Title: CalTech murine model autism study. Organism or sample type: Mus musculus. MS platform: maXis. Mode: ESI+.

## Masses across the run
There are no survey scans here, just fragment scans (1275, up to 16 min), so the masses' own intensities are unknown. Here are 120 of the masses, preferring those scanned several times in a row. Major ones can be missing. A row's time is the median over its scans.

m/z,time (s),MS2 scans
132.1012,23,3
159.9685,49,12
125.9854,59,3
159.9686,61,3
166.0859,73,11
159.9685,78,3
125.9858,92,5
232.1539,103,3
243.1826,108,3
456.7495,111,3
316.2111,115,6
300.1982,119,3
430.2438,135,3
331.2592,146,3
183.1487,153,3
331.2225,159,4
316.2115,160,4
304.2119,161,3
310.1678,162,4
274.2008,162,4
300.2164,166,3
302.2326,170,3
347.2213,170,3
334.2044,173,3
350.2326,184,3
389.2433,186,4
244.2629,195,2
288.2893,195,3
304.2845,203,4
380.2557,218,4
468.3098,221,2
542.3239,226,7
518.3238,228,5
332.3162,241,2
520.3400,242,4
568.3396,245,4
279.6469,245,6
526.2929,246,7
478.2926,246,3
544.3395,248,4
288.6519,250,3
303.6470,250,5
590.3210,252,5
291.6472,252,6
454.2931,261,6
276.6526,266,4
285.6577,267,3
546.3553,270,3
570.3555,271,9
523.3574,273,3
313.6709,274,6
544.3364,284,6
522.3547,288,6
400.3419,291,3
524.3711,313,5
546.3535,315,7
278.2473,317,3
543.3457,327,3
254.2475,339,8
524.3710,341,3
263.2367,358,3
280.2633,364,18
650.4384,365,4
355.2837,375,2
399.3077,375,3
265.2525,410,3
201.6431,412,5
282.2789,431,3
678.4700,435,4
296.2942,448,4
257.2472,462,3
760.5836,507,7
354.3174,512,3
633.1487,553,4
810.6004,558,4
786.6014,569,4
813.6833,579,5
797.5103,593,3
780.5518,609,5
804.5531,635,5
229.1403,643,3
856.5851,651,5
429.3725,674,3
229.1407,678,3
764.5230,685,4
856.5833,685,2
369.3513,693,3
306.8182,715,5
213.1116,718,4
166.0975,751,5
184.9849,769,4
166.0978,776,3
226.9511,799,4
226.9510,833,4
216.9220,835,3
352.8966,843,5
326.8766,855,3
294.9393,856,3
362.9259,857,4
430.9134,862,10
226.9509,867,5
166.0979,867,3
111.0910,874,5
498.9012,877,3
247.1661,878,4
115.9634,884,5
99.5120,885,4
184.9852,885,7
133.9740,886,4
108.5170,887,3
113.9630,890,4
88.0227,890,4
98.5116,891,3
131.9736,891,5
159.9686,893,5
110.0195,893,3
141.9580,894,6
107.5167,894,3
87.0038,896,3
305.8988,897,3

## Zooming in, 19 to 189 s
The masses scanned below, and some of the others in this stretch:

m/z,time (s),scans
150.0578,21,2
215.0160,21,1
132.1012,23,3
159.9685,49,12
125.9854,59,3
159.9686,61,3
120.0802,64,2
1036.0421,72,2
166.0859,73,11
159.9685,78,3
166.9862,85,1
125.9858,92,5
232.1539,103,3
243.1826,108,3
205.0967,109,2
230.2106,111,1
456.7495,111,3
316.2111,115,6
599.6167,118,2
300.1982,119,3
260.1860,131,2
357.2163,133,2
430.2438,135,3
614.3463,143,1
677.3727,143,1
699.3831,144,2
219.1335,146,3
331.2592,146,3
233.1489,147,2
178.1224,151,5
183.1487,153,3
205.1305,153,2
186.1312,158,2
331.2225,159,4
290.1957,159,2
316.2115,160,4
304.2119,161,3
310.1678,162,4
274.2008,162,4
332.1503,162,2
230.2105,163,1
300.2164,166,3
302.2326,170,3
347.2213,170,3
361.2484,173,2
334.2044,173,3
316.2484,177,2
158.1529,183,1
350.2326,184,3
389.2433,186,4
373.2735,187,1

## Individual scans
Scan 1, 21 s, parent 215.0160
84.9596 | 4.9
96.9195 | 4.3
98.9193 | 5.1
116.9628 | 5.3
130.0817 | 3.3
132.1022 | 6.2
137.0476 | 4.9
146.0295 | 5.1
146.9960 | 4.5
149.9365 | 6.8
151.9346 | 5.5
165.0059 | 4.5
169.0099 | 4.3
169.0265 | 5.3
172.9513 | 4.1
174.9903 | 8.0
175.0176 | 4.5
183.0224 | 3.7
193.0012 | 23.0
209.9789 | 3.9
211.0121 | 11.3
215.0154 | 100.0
Neutral losses: CH2O2 to 169.0099.

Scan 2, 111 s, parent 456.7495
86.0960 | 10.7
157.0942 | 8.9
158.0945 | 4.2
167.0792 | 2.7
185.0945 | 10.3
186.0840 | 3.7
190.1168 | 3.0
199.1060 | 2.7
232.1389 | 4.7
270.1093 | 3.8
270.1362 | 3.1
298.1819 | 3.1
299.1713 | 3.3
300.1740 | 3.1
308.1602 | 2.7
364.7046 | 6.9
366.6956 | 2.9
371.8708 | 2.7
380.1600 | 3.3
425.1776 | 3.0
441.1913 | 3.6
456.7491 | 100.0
Unassigned.

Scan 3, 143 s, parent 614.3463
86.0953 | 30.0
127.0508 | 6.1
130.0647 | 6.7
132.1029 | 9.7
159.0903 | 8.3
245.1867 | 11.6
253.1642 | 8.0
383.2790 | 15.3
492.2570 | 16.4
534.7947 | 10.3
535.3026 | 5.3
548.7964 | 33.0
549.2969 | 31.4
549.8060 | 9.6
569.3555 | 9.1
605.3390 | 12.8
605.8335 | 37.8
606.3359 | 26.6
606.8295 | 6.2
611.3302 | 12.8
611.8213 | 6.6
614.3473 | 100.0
No confident match or formula.

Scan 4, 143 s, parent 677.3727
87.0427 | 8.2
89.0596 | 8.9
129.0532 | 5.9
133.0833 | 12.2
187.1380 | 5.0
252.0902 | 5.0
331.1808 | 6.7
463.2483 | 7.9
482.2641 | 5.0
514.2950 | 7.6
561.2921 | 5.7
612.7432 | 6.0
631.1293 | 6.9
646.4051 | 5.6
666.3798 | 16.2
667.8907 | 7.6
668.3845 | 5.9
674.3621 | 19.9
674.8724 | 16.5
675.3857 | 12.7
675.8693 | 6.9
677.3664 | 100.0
Unassigned.

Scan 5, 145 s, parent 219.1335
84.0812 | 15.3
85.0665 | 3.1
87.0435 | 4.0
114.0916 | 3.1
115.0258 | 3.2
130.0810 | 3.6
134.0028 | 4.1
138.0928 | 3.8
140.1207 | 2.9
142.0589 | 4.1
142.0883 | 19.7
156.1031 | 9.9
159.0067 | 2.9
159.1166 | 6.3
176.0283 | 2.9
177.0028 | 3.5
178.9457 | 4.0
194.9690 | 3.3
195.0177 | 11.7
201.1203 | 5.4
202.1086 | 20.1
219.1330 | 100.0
Ion C9H19N2O4+, likely [M+H]+ of C9H18N2O4; structure open.

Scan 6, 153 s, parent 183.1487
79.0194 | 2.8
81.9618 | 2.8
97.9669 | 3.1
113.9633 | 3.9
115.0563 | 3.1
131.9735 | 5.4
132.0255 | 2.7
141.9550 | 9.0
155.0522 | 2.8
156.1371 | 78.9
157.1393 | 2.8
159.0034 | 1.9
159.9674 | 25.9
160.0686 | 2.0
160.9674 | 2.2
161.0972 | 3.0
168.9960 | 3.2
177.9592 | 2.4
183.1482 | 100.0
Ion C10H19N2O+, likely [M+H]+ of C10H18N2O; structure open. Estimated probability 0.90.
Annotated peaks: m/z 183.1482 C10H19N2O+ (precursor); m/z 156.1371 C9H18NO+ (loss of HCN)

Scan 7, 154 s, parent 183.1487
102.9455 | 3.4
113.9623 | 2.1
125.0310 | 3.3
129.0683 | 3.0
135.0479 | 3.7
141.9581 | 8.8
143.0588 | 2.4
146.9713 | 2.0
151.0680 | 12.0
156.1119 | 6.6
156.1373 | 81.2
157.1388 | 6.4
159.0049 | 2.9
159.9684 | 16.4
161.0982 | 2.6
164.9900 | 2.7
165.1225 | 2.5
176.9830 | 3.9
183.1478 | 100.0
Ion C10H19N2O+, likely [M+H]+ of C10H18N2O; structure open. A better scan would help confirm this. Estimated probability 0.82.
Annotated peaks: m/z 183.1478 C10H19N2O+ (precursor); m/z 156.1373 C9H18NO+ (loss of HCN)

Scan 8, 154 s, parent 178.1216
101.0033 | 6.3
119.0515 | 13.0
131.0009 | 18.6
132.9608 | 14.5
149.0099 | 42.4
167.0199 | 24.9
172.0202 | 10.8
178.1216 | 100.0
Ion formula probably C11H16NO+. A better scan would help confirm this. Much of the strong signal is not assigned to this ion.

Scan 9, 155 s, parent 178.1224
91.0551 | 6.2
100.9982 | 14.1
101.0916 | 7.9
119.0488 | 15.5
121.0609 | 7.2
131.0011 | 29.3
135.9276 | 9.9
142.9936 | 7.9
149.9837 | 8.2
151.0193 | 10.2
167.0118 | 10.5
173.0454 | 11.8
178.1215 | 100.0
Ion formula probably C11H16NO+. A better scan would help confirm this.

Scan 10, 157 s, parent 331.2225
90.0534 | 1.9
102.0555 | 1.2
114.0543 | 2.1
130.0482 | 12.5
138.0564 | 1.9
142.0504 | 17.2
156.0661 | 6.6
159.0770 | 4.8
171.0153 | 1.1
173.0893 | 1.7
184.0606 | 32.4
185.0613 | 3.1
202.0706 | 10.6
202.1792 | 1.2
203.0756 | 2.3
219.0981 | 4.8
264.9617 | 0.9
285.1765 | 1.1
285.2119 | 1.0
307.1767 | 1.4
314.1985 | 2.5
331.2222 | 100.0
Ion C16H31N2O5+, likely [M+H]+ of C16H30N2O5; structure open. Estimated probability 0.90. Likely class: Carboxylic acids and derivatives.
Annotated peaks: m/z 331.2222 C16H31N2O5+ (precursor); m/z 219.0981 C8H15N2O5+; m/z 202.0706 C8H12NO5+; m/z 159.0770 C6H11N2O3+; m/z 156.0661 C7H10NO3+; m/z 142.0504 C6H8NO3+; m/z 130.0482 C5H8NO3+; m/z 114.0543 C5H8NO2+; m/z 90.0534 C3H8NO2+
Possible structures for C16H30N2O5 [M+H]+ (probability): CCCCC(CC)COC(=O)CCNC(CCC(N)=O)C(=O)O (in silico), p=10%; CCCCCCCCOC(=O)CCNC(CCC(N)=O)C(=O)O (in silico), p=3%; something else, p=87%

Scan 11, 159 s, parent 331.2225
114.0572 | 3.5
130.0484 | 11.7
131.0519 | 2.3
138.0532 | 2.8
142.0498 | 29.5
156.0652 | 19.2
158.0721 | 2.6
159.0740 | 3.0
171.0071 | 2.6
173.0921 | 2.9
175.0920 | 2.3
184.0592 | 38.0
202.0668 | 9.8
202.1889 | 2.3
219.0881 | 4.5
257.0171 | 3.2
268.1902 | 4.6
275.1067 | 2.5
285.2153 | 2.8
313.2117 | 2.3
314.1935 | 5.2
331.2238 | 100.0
Ion C16H31N2O5+, likely [M+H]+ of C16H30N2O5; structure open. Estimated probability 0.88. Likely class: Carboxylic acids and derivatives.
Annotated peaks: m/z 331.2238 C16H31N2O5+ (precursor); m/z 314.1935 C16H28NO5+ (loss of NH3); m/z 313.2117 C16H29N2O4+ (loss of H2O); m/z 285.2153 C15H29N2O3+ (loss of CH2O2); m/z 268.1902 C15H26NO3+ (loss of CH5NO2); m/z 173.0921 C7H13N2O3+; m/z 156.0652 C7H10NO3+; m/z 142.0498 C6H8NO3+; m/z 138.0532 C7H8NO2+; m/z 130.0484 C5H8NO3+
Possible structures for C16H30N2O5 [M+H]+ (probability): CCCCC(CC)COC(=O)CCNC(CCC(N)=O)C(=O)O (in silico), p=10%; CCCCCCCCOC(=O)CCNC(CCC(N)=O)C(=O)O (in silico), p=3%; something else, p=87%

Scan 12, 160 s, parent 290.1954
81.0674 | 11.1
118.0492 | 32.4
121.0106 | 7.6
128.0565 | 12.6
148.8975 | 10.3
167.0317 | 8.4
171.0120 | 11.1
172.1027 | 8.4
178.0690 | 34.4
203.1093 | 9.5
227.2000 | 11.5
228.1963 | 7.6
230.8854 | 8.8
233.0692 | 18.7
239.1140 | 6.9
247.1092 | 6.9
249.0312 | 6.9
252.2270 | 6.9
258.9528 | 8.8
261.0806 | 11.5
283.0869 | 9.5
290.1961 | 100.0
Composition C14H28NO5+; not identified further. A better scan would help confirm this.

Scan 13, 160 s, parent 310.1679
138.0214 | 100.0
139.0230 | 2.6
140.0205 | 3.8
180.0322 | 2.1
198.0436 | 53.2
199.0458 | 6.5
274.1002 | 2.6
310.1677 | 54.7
Formula candidates: C13H28NO5S+ 0.22.

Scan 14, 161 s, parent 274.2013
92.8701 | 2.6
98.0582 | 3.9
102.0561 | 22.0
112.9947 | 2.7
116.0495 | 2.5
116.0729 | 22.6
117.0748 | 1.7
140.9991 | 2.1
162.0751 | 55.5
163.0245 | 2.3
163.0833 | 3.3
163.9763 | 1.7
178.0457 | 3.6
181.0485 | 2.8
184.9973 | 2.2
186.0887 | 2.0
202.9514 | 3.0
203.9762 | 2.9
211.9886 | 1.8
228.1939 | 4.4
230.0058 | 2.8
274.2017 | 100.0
Ion C14H28NO4+, likely [M+H]+ of C14H27NO4; structure open. Estimated probability 0.74. Likely class: Carboxylic acids and derivatives. A better scan would help confirm this.
Annotated peaks: m/z 274.2017 C14H28NO4+ (precursor); m/z 228.1939 C13H26NO2+ (loss of CH2O2); m/z 162.0751 C6H12NO4+; m/z 116.0495 C8H6N+

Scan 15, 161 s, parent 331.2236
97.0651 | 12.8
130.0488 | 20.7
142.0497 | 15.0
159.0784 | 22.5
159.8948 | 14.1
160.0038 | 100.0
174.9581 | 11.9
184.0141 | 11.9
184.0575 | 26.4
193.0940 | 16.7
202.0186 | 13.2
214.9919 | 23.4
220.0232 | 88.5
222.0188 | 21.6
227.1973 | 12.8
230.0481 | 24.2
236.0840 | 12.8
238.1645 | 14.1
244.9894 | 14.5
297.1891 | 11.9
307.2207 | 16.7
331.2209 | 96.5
Composition C16H31N2O5+; not identified further. A better scan would help confirm this. Much of the strong signal is not assigned to this ion.

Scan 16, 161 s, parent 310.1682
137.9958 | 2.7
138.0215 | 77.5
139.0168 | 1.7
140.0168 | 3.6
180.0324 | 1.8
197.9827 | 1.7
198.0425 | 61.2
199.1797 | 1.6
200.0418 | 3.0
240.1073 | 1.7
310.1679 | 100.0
Formula candidates: C13H28NO5S+ 0.61; C16H25ClN3O+ 0.12. Top candidate: [M+H]+ of C13H27NO5S. Under C13H28NO5S+: assigned ions: 198.0425 C5H12NO5S+, 140.0168 C6H6NOS+, 138.0215 C3H8NO3S+.

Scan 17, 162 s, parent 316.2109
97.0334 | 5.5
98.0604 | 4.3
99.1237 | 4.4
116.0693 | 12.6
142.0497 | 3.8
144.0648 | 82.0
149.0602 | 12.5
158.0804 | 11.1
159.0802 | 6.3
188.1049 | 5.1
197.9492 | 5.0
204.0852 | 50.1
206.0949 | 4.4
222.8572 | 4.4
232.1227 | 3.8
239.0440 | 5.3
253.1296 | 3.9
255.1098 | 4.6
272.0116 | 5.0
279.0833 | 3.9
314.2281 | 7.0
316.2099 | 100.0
Ion C16H30NO5+, likely [M+H]+ of C16H29NO5; structure open. Estimated probability 0.82.
Annotated peaks: m/z 316.2099 C16H30NO5+ (precursor); m/z 204.0852 C8H14NO5+; m/z 159.0802 C11H11O+; m/z 158.0804 C7H12NO3+; m/z 149.0602 C9H9O2+; m/z 144.0648 C6H10NO3+; m/z 142.0497 C6H8NO3+; m/z 116.0693 C5H10NO2+; m/z 98.0604 C5H8NO+

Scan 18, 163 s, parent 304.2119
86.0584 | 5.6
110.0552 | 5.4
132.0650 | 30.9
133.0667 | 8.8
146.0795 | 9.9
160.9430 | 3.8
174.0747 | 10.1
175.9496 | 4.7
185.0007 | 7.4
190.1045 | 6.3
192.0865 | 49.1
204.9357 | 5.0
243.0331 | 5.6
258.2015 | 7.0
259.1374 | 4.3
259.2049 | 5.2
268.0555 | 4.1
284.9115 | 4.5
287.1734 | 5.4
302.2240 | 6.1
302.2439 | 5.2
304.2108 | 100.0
Ion C15H30NO5+, likely [M+H]+ of C15H29NO5; structure open. Estimated probability 0.93. Likely class: Carboxylic acids and derivatives. A better scan would help confirm this.
Annotated peaks: m/z 304.2108 C15H30NO5+ (precursor); m/z 192.0865 C7H14NO5+; m/z 174.0747 C7H12NO4+; m/z 146.0795 C6H12NO3+; m/z 132.0650 C5H10NO3+

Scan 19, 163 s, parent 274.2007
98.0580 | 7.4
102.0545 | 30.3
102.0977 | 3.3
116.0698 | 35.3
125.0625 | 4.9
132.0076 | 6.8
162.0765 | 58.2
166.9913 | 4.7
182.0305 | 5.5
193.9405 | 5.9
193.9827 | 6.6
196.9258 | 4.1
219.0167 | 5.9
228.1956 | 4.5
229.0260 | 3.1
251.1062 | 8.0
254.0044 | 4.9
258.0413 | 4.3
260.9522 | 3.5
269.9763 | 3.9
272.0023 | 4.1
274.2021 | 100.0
Ion C14H28NO4+, likely [M+H]+ of C14H27NO4; structure open. Estimated probability 0.74. Likely class: Carboxylic acids and derivatives. A better scan would help confirm this.
Annotated peaks: m/z 274.2021 C14H28NO4+ (precursor); m/z 228.1956 C13H26NO2+ (loss of CH2O2); m/z 162.0765 C6H12NO4+; m/z 116.0698 C5H10NO2+; m/z 102.0545 C4H8NO2+

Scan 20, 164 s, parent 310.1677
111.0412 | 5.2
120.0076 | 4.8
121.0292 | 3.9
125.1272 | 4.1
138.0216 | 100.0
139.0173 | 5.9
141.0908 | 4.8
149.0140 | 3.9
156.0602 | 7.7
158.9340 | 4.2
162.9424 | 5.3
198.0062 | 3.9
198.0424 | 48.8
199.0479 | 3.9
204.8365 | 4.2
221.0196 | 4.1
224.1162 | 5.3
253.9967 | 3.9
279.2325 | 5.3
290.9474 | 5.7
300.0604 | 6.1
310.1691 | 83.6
Formula candidates: C13H28NO5S+ 0.18.

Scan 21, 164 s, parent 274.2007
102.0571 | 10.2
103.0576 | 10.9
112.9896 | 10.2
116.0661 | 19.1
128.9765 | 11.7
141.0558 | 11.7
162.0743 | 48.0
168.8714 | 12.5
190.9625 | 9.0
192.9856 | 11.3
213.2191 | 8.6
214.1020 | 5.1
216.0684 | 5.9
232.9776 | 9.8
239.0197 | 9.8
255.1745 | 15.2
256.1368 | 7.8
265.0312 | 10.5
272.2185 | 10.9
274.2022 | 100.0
Composition C14H28NO4+; not identified further. A better scan would help confirm this.

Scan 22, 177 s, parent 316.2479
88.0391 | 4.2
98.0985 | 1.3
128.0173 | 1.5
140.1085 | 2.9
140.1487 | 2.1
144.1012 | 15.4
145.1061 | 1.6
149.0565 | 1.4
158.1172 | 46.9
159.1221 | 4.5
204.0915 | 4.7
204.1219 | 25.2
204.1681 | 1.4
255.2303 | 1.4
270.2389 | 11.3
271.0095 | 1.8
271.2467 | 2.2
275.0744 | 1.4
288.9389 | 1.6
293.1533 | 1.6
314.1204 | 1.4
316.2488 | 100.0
Composition C17H34NO4+; not identified further. A better scan would help confirm this. Estimated probability 0.94.
Annotated peaks: m/z 316.2488 C17H34NO4+ (precursor); m/z 204.1219 C9H18NO4+; m/z 158.1172 C8H16NO2+; m/z 144.1012 C7H14NO2+; m/z 88.0391 C3H6NO2+

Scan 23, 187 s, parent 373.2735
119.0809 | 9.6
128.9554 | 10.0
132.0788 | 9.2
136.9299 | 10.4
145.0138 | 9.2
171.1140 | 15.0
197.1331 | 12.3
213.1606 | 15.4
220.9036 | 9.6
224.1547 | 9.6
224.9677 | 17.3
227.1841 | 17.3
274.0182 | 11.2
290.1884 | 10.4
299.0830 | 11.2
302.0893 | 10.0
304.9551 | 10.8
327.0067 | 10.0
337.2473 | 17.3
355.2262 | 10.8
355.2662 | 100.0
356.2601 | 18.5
Composition C24H37O3+; not identified further.

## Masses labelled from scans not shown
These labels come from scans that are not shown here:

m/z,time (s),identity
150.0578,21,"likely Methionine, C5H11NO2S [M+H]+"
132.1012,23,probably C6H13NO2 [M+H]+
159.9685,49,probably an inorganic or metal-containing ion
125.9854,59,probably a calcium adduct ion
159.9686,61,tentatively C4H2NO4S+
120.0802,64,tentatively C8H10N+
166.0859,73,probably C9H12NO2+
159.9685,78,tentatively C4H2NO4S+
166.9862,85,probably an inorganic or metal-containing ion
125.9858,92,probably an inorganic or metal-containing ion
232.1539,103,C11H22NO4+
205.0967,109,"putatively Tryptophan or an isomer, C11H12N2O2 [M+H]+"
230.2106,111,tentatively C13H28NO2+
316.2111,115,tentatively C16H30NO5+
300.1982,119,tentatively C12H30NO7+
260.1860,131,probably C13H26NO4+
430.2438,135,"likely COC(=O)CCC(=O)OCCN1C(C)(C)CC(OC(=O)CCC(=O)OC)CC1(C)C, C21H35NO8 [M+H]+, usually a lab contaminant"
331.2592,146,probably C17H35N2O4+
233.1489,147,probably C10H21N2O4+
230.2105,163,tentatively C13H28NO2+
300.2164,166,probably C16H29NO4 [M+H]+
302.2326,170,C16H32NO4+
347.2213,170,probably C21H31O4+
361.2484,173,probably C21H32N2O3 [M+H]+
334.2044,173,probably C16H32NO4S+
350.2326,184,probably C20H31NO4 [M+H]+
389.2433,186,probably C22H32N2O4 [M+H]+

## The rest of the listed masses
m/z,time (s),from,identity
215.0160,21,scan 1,unassigned
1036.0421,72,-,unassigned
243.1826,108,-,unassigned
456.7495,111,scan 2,unassigned
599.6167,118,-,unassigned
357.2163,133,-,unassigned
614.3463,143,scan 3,unassigned
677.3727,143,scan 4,unassigned
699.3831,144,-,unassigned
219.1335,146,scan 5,probably C9H18N2O4 [M+H]+
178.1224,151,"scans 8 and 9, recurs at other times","tentatively C11H16NO+ (the spectrum may be mixed) (perhaps background, or a peak's tail)"
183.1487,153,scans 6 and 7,probably C10H18N2O [M+H]+
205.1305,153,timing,probably [M+Na]+ of the molecule that gives 183.1487 (C10H18N2O)
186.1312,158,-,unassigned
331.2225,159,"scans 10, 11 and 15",probably C16H30N2O5 [M+H]+
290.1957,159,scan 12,probably C14H28NO5+
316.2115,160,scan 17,probably C16H29NO5 [M+H]+
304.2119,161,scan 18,probably C15H29NO5 [M+H]+
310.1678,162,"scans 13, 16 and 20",unassigned
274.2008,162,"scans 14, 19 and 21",probably C14H27NO4 [M+H]+
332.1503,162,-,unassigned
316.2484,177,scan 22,probably C17H34NO4+
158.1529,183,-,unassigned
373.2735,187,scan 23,probably C24H37O3+

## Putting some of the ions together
- At 153 s, 2 masses probably come from one molecule, C10H18N2O: 183.1487 [M+H]+ and 205.1305 [M+Na]+.